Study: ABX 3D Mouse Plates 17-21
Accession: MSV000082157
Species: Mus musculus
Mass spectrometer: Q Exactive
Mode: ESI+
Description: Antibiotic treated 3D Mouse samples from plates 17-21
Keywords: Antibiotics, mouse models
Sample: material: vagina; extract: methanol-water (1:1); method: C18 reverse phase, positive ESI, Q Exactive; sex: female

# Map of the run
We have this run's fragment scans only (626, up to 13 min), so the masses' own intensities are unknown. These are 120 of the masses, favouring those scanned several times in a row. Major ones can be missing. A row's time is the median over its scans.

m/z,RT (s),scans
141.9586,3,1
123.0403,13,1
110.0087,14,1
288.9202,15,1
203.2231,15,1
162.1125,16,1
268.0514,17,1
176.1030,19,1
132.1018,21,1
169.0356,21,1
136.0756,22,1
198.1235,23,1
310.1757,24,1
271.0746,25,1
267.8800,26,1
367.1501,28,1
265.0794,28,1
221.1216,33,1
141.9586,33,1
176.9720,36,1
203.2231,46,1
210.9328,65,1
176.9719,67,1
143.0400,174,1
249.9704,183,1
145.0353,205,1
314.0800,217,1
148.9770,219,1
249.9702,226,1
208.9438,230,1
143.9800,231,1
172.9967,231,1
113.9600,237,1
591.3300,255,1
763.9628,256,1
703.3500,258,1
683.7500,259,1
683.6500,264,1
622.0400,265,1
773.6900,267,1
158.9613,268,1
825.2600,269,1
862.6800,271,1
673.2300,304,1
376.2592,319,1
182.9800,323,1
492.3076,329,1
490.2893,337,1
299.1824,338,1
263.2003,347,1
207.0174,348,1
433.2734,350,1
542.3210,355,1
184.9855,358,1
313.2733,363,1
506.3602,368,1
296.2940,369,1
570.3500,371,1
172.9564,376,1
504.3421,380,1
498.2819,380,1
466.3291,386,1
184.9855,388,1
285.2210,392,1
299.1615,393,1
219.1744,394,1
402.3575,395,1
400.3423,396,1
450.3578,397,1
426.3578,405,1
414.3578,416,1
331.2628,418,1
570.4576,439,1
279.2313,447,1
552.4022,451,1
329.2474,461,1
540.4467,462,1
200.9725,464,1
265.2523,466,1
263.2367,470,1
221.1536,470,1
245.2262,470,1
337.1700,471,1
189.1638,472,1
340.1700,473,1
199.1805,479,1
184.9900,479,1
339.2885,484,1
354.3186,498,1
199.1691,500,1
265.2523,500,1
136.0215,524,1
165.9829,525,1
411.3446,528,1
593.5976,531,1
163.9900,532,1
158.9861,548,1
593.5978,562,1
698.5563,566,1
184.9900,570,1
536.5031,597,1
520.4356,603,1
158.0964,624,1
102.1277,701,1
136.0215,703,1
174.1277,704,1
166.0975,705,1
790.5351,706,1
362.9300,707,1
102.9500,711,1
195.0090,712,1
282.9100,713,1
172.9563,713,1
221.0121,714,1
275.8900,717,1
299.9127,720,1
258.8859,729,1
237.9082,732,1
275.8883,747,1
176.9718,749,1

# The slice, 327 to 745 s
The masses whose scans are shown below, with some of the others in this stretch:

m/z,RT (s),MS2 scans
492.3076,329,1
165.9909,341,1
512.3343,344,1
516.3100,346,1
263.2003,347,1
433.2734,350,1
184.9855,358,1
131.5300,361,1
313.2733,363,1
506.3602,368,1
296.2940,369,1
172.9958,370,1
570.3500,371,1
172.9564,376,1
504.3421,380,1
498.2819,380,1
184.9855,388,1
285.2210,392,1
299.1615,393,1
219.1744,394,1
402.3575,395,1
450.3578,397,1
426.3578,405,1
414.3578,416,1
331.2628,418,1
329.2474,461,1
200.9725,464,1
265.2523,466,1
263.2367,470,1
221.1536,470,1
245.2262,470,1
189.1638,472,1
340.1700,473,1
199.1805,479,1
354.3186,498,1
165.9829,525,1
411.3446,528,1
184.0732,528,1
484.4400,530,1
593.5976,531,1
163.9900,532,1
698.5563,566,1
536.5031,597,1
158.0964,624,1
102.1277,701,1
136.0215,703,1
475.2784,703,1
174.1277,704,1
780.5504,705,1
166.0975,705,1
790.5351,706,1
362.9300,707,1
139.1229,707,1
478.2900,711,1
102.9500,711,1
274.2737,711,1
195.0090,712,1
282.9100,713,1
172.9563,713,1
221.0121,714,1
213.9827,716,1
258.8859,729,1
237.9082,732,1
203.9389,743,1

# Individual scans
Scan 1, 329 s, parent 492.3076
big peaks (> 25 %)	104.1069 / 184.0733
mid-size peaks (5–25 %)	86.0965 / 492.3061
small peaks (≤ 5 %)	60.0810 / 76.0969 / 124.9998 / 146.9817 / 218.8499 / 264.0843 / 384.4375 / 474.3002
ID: Tentatively the lipid LPC 16:2 (C24H46NO7P, [M+H]+). (p = 0.67).
Annotated peaks:
- 86.0965 C5H12N+
- 104.1069 C5H14NO+
- 124.9998 C2H6O4P+
- 184.0733 C5H15NO4P+
- 492.3061 precursor

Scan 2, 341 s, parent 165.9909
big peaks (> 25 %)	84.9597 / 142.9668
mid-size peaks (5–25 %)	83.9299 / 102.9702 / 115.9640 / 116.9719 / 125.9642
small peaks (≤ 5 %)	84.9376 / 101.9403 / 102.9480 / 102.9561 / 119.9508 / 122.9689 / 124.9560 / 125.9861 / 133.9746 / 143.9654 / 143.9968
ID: Likely inorganic or metal-containing ion. (p = 0.80)

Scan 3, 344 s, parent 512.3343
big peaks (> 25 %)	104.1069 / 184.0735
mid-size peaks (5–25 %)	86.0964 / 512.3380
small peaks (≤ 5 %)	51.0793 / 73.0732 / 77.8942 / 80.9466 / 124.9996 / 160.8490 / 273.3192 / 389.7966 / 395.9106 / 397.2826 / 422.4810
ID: Tentatively the lipid LPC 16:0;O (C24H50NO8P, [M+H]+). (p = 0.96).
Annotated peaks:
- 86.0964 C5H12N+
- 104.1069 C5H14NO+
- 124.9996 C2H6O4P+
- 184.0735 C5H15NO4P+
- 512.3380 precursor

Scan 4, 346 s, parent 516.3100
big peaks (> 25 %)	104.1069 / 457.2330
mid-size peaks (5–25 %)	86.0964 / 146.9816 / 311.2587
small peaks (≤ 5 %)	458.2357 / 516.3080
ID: Fragments with one fitting formula: 104.1069 C5H14NO+, 86.0964 C5H12N+.

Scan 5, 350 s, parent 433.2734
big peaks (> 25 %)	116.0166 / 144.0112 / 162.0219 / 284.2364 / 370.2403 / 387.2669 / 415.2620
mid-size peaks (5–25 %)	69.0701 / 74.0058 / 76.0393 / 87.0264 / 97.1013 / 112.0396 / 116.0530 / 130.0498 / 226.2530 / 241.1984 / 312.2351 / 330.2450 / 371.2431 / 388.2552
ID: Formula candidates: C21H41N2O5S+, score 0.15. Mass differences fit H2O to 415.2620, CH2O2 to 387.2669. Fragments with one fitting formula: 130.0498 C5H8NO3+, 112.0396 C5H6NO2+, 97.1013 C7H13+, 76.0393 C2H6NO2+, 69.0701 C5H9+.

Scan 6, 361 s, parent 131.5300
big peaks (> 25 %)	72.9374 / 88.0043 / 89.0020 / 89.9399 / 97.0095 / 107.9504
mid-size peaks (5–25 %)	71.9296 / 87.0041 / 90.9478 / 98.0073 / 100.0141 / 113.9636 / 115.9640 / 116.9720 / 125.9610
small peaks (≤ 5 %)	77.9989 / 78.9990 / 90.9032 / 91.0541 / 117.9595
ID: Likely inorganic or metal-containing ion. This scan alone may not settle the call. (p = 0.78)

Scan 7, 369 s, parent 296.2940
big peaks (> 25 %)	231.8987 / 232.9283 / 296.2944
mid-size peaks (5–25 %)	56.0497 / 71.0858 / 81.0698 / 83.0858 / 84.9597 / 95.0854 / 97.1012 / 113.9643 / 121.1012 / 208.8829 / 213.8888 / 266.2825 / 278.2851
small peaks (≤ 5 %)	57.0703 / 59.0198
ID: Mass differences fit CH2O to 266.2825. Fragments with one fitting formula: 97.1012 C7H13+, 95.0854 C7H11+, 83.0858 C6H11+, 81.0698 C6H9+, 71.0858 C5H11+, 57.0703 C4H9+, 56.0497 C3H6N+.

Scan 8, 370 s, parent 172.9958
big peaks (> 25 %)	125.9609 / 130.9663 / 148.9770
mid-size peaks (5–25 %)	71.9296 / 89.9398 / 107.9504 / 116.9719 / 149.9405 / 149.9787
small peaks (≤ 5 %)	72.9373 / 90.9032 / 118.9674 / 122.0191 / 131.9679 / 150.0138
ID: Likely inorganic or metal-containing ion. (p = 0.80)

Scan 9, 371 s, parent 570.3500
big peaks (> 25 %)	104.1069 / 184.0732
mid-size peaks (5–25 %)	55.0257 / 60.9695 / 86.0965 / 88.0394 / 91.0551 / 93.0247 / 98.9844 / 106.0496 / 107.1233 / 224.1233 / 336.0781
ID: Fragments with one fitting formula: 106.0496 C3H8NO3+, 104.1069 C5H14NO+, 88.0394 C3H6NO2+, 86.0965 C5H12N+.

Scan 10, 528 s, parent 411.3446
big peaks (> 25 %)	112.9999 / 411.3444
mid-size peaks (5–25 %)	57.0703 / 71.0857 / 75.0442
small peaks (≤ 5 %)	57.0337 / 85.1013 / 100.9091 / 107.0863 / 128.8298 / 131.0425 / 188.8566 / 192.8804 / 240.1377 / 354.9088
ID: Formula candidates: C23H48NaO4+, score 0.11. Fragments with one fitting formula: 85.1013 C6H13+, 75.0442 C3H7O2+, 71.0857 C5H11+, 57.0703 C4H9+, 57.0337 C3H5O+.

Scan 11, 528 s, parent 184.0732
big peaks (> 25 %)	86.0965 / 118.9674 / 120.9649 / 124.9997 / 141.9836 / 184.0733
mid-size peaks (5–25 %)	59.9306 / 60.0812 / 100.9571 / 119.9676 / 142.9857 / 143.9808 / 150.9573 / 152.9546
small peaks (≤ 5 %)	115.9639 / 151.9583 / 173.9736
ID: The ion is C5H15NO4P+. Much of the strong signal is not assigned to this ion.

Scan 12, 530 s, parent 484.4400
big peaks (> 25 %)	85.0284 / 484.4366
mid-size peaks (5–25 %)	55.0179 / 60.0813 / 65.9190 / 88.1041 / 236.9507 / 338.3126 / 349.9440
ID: Fragments with one fitting formula: 85.0284 C4H5O2+, 60.0813 C3H10N+, 55.0179 C3H3O+.

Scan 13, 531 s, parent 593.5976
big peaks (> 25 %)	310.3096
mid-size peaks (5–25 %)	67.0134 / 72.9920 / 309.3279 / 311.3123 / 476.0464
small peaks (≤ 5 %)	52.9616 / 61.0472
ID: Likely formula C38H76N2O2 ([M+H]+, ion C38H77N2O2+). This scan alone may not settle the call. (p = 0.75).
Candidates for C38H76N2O2 [M+H]+, with the chance of each:
- 0.46 CCCCCCCCCCCCCCCCCC(=O)NCCNC(=O)CCCCCCCCCCCCCCCCC
- 0.23 CC(C)CCCCCCCCCCCCCCC(=O)NCCNC(=O)CCCCCCCCCCCCCCC(C)C
- 0.03 CCCCCCCCCCCCCCCC(C)C(=O)NCCNC(=O)C(C)CCCCCCCCCCCCCCC
- 0.28 something else
Annotated peaks:
- 310.3096 C20H40NO+

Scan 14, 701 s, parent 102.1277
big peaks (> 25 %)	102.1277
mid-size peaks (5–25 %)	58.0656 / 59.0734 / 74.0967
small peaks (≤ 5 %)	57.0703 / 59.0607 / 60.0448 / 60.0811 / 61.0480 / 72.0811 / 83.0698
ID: Likely Triethylamine, CCN(CC)CC (C6H15N, [M+H]+). (p = 0.79).
Candidates for C6H15N [M+H]+, with the chance of each:
- 0.79 Triethylamine, CCN(CC)CC
- 0.21 something else
Annotated peaks:
- 57.0703 C4H9+ (loss of C2H7N)
- 58.0656 C3H8N+ (loss of C3H8)
- 60.0811 C3H10N+ (loss of C3H6)
- 72.0811 C4H10N+ (loss of C2H6)
- 74.0967 C4H12N+ (loss of C2H4)
- 102.1277 precursor

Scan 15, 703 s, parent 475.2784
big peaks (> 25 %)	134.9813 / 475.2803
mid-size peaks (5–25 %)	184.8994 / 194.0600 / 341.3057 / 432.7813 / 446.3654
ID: Tentatively CCCCCCCCCCCCCCCCCC(=O)OCC(O)COP(=O)(O)OC or a related isomer (C22H45O7P, [M+Na]+). (p = 0.53).
Annotated peaks:
- 134.9813 CH5NaO4P+
- 341.3057 C21H41O3+ (loss of CH4NaO4P)
- 475.2803 precursor

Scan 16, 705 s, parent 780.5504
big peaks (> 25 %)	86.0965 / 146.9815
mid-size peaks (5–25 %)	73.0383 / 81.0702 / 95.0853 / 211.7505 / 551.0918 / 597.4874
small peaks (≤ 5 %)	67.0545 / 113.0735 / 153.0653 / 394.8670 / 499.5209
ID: Likely formula C42H80NO8P ([M+Na]+, ion C42H80NNaO8P+). (p = 0.75). Likely class: Glycerophospholipids.
Annotated peaks:
- 67.0545 C5H7+
- 81.0702 C6H9+
- 86.0965 C5H12N+
- 95.0853 C7H11+
- 146.9815 C2H5NaO4P+

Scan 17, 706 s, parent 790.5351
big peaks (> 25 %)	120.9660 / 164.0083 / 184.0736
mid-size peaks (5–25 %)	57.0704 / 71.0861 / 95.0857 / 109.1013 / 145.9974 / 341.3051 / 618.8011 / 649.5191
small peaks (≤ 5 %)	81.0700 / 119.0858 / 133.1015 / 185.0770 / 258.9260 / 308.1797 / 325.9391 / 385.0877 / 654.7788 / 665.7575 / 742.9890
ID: Best ion formula, uncertain: C43H78NNaO8P+. (p = 0.58).
Annotated peaks:
- 57.0704 C4H9+
- 71.0861 C5H11+
- 95.0857 C7H11+
- 109.1013 C8H13+
- 133.1015 C10H13+
- 145.9974 C2H6NNaO3P+
- 164.0083 C2H8NNaO4P+
- 341.3051 C21H41O3+

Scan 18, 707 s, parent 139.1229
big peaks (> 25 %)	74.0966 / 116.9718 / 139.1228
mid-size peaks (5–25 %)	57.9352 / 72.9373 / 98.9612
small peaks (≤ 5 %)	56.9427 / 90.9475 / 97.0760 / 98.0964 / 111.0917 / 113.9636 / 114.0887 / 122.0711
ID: The ion is C8H15N2+. This scan alone may not settle the call. Much of the strong signal is not assigned to this ion.

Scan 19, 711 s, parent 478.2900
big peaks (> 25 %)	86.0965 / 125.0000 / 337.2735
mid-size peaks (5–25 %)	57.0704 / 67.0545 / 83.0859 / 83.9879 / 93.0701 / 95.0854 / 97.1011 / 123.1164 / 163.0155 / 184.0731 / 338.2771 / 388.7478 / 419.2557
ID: Best ion formula, uncertain: C23H45NO7P+. (p = 0.77).
Annotated peaks:
- 57.0704 C4H9+
- 67.0545 C5H7+
- 83.0859 C6H11+
- 86.0965 C5H12N+
- 93.0701 C7H9+
- 95.0854 C7H11+
- 97.1011 C7H13+
- 123.1164 C9H15+
- 125.0000 C2H6O4P+
- 163.0155 C5H8O4P+
- 184.0731 C5H15NO4P+
- 337.2735 C21H37O3+ (loss of C2H8NO4P)
- 419.2557 C21H40O6P+ (loss of C2H5NO)

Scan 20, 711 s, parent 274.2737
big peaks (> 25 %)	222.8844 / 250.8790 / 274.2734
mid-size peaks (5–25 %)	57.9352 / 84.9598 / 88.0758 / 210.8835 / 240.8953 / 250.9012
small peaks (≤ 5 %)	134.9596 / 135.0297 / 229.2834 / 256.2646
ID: The ion is C16H36NO2+.

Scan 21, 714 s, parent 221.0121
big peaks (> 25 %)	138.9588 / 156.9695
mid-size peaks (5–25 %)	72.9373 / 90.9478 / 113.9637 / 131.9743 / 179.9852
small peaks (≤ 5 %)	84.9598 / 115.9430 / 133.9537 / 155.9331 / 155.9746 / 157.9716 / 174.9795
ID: Likely inorganic or metal-containing ion. (p = 0.80)

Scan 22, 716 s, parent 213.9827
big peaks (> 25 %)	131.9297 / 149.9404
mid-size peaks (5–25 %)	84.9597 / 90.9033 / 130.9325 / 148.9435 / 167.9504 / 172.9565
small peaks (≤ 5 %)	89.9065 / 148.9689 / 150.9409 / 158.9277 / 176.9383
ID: Likely inorganic or metal-containing ion. (p = 0.80)

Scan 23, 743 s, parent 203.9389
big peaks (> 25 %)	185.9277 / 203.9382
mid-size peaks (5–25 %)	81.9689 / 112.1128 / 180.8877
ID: Likely inorganic or metal-containing ion. (p = 0.80)

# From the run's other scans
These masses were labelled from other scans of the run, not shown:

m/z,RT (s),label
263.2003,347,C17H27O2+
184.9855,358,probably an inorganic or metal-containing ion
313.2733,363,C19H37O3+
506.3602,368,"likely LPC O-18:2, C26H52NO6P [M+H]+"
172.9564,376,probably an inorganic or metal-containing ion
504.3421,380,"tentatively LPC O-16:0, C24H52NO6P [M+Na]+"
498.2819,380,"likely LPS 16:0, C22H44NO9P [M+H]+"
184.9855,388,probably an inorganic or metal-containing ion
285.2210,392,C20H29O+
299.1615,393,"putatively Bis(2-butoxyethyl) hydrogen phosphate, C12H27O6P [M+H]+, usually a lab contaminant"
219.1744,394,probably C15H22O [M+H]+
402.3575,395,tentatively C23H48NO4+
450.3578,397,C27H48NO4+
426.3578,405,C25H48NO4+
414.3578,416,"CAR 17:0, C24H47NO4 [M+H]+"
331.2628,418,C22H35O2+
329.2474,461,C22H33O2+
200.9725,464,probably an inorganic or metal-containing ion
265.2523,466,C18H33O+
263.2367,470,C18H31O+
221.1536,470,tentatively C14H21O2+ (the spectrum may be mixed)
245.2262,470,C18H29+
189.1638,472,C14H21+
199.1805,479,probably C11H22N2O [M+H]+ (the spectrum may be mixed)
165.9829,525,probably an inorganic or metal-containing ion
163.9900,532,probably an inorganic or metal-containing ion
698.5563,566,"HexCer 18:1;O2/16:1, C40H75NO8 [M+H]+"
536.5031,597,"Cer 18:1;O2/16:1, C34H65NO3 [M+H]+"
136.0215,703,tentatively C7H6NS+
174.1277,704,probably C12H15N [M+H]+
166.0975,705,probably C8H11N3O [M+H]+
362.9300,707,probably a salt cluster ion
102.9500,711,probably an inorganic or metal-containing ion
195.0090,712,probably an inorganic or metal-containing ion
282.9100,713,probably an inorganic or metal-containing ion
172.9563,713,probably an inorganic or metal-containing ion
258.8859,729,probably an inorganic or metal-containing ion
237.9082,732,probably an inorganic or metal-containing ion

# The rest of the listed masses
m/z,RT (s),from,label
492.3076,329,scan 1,"tentatively LPC 16:2, C24H46NO7P [M+H]+"
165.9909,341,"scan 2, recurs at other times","probably an inorganic or metal-containing ion (perhaps background, or a peak's tail)"
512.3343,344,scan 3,"tentatively LPC 16:0;O, C24H50NO8P [M+H]+"
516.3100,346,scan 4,unknown
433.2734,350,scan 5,unknown
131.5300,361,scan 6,probably an inorganic or metal-containing ion
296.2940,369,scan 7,unknown
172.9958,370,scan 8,probably an inorganic or metal-containing ion
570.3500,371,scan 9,unknown
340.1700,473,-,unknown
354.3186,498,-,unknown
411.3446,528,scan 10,unknown
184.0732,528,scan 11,probably C5H15NO4P+ (the spectrum may be mixed)
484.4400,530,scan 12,unknown
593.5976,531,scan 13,probably C38H76N2O2 [M+H]+
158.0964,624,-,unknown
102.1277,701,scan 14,"likely Triethylamine, C6H15N [M+H]+, usually a lab contaminant"
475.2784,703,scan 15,"tentatively CCCCCCCCCCCCCCCCCC(=O)OCC(O)COP(=O)(O)OC or an isomer, C22H45O7P [M+Na]+"
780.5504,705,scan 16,probably C42H80NO8P [M+Na]+
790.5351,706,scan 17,tentatively C43H78NNaO8P+
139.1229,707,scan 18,probably C8H15N2+ (the spectrum may be mixed)
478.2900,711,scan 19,tentatively C23H45NO7P+
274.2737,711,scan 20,probably C16H36NO2+
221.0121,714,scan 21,probably an inorganic or metal-containing ion
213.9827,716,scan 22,probably an inorganic or metal-containing ion
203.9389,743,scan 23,probably an inorganic or metal-containing ion